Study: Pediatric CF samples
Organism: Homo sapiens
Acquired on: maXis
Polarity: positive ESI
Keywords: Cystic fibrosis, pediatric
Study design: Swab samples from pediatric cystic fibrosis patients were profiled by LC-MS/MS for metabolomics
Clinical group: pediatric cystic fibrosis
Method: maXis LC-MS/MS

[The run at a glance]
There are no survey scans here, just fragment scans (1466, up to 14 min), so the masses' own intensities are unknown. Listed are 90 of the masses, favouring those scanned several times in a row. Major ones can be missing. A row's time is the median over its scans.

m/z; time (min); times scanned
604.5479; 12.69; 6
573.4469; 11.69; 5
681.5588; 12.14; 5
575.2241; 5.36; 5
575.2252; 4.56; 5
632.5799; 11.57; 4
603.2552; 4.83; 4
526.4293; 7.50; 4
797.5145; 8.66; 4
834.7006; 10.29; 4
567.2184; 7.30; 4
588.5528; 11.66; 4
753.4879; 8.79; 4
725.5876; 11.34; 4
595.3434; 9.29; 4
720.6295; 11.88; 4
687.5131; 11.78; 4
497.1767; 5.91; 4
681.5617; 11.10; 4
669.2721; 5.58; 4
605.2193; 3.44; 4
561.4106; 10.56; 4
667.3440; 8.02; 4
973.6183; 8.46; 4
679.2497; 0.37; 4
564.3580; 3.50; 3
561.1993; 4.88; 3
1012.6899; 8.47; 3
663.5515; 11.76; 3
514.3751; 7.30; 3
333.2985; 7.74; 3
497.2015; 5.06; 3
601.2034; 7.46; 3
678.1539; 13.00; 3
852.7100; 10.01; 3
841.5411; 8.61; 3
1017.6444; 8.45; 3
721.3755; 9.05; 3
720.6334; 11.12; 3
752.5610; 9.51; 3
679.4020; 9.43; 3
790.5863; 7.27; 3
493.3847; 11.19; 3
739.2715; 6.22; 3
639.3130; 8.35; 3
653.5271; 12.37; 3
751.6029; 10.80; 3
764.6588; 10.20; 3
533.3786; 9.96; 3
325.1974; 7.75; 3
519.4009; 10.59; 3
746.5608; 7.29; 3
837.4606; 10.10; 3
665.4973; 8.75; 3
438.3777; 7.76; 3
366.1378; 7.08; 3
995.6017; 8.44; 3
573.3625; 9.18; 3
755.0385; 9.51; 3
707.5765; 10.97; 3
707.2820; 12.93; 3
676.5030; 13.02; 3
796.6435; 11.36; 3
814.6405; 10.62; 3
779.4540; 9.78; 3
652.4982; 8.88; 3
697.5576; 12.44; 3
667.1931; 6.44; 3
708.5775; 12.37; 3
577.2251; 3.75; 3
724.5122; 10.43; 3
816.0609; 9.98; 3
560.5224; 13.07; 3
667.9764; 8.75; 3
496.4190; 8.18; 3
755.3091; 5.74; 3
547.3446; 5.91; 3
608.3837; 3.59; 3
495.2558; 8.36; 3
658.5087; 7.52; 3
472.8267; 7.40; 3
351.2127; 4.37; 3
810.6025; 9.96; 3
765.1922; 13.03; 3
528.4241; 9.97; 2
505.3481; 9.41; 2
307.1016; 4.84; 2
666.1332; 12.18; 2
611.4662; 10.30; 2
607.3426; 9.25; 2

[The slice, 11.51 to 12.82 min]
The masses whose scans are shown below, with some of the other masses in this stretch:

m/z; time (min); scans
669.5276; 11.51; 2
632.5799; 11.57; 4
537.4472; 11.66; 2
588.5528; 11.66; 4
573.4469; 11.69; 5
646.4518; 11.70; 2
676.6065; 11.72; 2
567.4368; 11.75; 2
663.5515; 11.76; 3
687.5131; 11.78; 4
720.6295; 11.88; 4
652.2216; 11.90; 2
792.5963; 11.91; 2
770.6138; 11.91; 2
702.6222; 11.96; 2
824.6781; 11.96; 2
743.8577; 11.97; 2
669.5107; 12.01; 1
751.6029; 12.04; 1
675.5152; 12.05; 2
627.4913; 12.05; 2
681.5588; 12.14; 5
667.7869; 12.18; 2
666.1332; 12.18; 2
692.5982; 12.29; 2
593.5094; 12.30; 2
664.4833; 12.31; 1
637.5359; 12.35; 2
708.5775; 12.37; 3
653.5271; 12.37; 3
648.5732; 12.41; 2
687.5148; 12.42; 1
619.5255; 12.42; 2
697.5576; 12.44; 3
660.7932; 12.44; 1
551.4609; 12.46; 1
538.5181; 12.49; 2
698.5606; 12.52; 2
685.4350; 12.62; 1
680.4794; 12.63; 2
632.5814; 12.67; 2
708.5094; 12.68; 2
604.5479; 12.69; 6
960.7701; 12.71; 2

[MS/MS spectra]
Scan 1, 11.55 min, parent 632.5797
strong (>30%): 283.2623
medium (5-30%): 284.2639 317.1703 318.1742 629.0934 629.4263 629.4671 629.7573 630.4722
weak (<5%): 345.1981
C37H78NO6+; most likely C37H74O6 as [M+NH4]+. No structure assigned. (p = 0.94).
Annotated peaks: m/z 283.2623 C18H35O2+
Possible structures for C37H74O6 [M+NH4]+ (probability): CCCCCCCCCCCCCCCC(=O)OCCOCCOCCOCCOCCCCCCCCCCCCC (0.50); not listed (0.50)

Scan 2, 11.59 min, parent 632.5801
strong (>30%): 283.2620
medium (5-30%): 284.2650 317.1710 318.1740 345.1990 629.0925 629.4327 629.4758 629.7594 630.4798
C37H78NO6+; most likely C37H74O6 as [M+NH4]+. No structure assigned. (p = 0.96).
Annotated peaks: m/z 283.2620 C18H35O2+
Possible structures for C37H74O6 [M+NH4]+ (probability): CCCCCCCCCCCCCCCC(=O)OCCOCCOCCOCCOCCCCCCCCCCCCC (0.50); not listed (0.50)

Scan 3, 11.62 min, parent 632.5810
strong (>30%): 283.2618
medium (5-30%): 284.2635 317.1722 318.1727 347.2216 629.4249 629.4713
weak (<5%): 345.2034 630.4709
C37H78NO6+; most likely C37H74O6 as [M+NH4]+. No structure assigned. (p = 0.96). Class: Fatty Acyls.
Annotated peaks: m/z 283.2618 C18H35O2+
Possible structures for C37H74O6 [M+NH4]+ (probability): CCCCCCCCCCCCCCCC(=O)OCCOCCOCCOCCOCCCCCCCCCCCCC (0.50); not listed (0.50)

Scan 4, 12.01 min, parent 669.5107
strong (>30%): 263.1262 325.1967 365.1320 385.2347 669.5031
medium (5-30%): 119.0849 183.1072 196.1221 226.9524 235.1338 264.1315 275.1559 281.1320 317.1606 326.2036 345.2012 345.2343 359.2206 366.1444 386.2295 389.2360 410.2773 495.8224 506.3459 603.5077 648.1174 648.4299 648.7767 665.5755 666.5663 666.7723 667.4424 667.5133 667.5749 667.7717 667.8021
Best ion formula, uncertain: C42H69O6+. This scan alone may not settle the call.

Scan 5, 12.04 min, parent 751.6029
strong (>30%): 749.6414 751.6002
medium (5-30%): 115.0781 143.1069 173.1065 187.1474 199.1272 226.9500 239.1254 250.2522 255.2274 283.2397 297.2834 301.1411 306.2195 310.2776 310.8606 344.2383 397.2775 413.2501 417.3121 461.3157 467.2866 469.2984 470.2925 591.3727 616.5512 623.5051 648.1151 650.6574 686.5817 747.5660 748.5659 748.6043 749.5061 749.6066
Low-mass fragments fit 173.1065 C11H13N2+, 143.1069 C8H15O2+.

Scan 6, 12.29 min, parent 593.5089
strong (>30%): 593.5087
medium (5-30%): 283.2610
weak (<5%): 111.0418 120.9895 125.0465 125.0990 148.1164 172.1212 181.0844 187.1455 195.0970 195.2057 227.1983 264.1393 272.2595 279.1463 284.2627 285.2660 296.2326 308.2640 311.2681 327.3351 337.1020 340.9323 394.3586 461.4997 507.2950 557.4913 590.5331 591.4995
Best ion formula, uncertain: C35H70NaO5+. Another ion of the same compound would help confirm this.

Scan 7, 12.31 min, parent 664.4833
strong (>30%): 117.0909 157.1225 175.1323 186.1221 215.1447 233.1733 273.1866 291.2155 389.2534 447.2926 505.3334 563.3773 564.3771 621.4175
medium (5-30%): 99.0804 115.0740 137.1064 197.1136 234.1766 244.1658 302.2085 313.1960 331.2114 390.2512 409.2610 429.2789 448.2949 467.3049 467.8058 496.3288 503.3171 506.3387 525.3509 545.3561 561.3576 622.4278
Low-mass fragments fit 157.1225 C9H17O2+, 137.1064 C8H13N2+, 117.0909 C6H13O2+, 99.0804 C6H11O+.

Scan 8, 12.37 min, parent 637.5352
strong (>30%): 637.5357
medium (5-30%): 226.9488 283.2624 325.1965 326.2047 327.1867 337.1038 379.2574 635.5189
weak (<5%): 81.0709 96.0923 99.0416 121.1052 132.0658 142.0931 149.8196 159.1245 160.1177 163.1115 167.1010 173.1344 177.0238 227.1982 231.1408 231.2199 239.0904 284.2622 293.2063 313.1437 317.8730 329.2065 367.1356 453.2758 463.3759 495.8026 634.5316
Best ion formula, uncertain: C39H73O6+. This scan alone may not settle the call.

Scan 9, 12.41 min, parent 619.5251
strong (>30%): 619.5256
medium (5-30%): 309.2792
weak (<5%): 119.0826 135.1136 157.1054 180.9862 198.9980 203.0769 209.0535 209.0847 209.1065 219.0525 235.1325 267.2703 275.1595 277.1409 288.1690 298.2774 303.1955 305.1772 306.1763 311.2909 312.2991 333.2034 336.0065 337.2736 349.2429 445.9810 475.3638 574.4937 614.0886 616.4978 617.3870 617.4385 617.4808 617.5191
Best ion formula, uncertain: C39H71O5+. This scan alone may not settle the call.

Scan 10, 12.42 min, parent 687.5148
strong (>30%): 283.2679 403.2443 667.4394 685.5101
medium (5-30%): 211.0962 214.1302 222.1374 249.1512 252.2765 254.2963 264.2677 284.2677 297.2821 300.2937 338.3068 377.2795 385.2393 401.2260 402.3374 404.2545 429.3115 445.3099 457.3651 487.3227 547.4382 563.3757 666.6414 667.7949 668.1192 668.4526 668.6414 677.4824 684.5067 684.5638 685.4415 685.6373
Best ion formula, uncertain: C40H72NaO7+. Another ion of the same compound would help confirm this.

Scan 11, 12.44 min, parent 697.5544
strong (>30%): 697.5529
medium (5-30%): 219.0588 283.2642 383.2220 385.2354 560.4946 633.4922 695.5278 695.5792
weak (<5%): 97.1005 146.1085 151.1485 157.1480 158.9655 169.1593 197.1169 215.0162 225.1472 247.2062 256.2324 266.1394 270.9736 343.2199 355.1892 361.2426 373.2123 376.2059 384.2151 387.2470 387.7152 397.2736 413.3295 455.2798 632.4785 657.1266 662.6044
Low-mass fragments fit 151.1485 C11H19+, 97.1005 C7H13+.

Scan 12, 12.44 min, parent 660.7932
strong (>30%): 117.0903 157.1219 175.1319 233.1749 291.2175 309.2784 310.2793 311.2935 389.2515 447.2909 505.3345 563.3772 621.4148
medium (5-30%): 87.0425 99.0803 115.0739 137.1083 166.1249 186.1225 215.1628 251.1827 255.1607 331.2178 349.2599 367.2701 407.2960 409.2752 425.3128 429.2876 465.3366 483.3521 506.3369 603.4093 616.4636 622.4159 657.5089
Low-mass fragments fit 157.1219 C9H17O2+, 99.0803 C6H11O+.

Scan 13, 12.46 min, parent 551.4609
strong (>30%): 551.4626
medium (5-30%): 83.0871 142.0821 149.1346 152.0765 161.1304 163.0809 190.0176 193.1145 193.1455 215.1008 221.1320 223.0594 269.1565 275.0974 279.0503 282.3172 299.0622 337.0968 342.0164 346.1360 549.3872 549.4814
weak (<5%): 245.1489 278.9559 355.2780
Best ion formula, uncertain: C32H64NaO5+. Another ion of the same compound would help confirm this.

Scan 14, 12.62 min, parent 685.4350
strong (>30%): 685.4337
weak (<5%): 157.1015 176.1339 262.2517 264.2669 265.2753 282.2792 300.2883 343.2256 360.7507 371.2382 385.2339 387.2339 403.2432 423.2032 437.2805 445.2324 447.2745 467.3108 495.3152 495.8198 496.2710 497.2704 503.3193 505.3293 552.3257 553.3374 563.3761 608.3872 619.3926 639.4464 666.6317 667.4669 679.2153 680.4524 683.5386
The ion is C42H63NaO4P+. Another ion of the same compound would help confirm this.

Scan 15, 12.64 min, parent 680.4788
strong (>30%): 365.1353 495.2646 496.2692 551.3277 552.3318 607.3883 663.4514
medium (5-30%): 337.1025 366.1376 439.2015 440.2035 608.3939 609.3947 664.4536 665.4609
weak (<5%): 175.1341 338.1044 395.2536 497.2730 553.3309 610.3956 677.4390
[M+NH4]+ of C42H63O4P, probably Tris(2,4-di-tert-butylphenyl)phosphate, CC(C)(C)c1ccc(OP(=O)(Oc2ccc(C(C)(C)C)cc2C(C)(C)C)Oc2ccc(C(C)(C)C)cc2C(C)(C)C)c(C(C)(C)C)c1. This scan alone may not settle the call. (p = 0.75).
Annotated peaks: m/z 663.4514 C42H64O4P+ loss of NH3; m/z 607.3883 C38H56O4P+ loss of C4H11N; m/z 551.3277 C34H48O4P+; m/z 495.2646 C30H40O4P+; m/z 439.2015 C26H32O4P+
Possible structures for C42H63O4P [M+NH4]+ (probability): Tris(2,4-di-tert-butylphenyl)phosphate, CC(C)(C)c1ccc(OP(=O)(Oc2ccc(C(C)(C)C)cc2C(C)(C)C)Oc2ccc(C(C)(C)C)cc2C(C)(C)C)c(C(C)(C)C)c1 (0.75); not listed (0.25)

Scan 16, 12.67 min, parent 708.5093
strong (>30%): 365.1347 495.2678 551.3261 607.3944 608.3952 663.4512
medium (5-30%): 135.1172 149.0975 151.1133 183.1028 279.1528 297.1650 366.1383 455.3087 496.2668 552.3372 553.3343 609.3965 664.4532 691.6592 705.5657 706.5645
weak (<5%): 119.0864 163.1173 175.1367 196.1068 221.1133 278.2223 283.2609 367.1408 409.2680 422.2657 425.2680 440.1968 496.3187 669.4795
Losses from the precursor: C2H7N to 663.4512. Low-mass fragments fit 135.1172 C10H15+.

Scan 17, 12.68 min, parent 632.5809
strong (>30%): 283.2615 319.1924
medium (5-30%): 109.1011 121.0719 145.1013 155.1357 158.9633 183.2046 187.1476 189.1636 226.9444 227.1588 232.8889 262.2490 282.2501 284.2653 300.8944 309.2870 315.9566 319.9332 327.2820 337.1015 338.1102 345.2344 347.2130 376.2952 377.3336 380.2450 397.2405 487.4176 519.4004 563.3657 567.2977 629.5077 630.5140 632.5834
Best ion formula, uncertain: C37H78NO6+. Another ion of the same compound would help confirm this. (p = 0.55).
Annotated peaks: m/z 632.5834 C37H78NO6+ (precursor); m/z 283.2615 C18H35O2+; m/z 189.1636 C14H21+; m/z 187.1476 C14H19+; m/z 145.1013 C11H13+; m/z 109.1011 C8H13+

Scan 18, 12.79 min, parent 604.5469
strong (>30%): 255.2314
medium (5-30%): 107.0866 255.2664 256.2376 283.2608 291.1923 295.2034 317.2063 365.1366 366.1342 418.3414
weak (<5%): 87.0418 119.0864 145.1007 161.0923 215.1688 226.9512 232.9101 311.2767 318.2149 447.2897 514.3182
Candidate ion formulas, none certain: C35H74NO6+, score 0.18.

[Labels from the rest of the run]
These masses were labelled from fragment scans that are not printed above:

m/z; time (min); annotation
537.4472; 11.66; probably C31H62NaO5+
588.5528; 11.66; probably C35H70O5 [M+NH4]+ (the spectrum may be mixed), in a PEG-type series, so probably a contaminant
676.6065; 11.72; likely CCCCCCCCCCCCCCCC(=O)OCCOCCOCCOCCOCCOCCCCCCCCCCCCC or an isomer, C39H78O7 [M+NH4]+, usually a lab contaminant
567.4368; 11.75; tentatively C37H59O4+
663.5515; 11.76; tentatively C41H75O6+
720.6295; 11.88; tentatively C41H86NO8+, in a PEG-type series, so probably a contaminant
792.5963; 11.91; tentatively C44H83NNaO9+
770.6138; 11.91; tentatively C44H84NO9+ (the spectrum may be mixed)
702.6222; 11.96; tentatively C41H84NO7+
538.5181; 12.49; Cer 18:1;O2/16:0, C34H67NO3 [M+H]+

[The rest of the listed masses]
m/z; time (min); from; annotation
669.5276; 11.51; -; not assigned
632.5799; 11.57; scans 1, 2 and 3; probably C37H74O6 [M+NH4]+, in a PEG-type series, so probably a contaminant
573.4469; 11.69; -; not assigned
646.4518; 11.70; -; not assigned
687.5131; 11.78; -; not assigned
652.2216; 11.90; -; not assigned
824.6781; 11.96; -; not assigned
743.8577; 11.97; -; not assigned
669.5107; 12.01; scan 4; tentatively C42H69O6+
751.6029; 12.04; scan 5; not assigned
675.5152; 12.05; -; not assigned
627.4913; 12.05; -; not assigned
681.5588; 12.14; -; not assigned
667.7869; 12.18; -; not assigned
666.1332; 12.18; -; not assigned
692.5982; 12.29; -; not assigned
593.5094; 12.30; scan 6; tentatively C35H70NaO5+
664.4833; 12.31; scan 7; not assigned
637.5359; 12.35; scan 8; tentatively C39H73O6+
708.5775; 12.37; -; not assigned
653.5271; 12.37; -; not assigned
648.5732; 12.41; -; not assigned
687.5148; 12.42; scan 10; tentatively C40H72NaO7+
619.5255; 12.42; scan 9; tentatively C39H71O5+
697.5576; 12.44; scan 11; not assigned
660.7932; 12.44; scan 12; not assigned
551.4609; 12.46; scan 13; tentatively C32H64NaO5+
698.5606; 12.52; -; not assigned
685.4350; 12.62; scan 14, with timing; probably [M+Na]+ of the molecule that gives 680.4794 (likely Tris(2,4-di-tert-butylphenyl)phosphate), usually a lab contaminant
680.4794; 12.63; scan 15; likely Tris(2,4-di-tert-butylphenyl)phosphate, C42H63O4P [M+NH4]+, usually a lab contaminant
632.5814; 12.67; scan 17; tentatively C37H78NO6+, in a PEG-type series, so probably a contaminant
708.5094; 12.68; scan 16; not assigned
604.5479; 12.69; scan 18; not assigned
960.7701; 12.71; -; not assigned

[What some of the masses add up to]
- At 12.63 min, 2 masses probably come from one molecule, likely Tris(2,4-di-tert-butylphenyl)phosphate (C42H63O4P), usually a lab contaminant: 680.4794 [M+NH4]+ and 685.4350 [M+Na]+.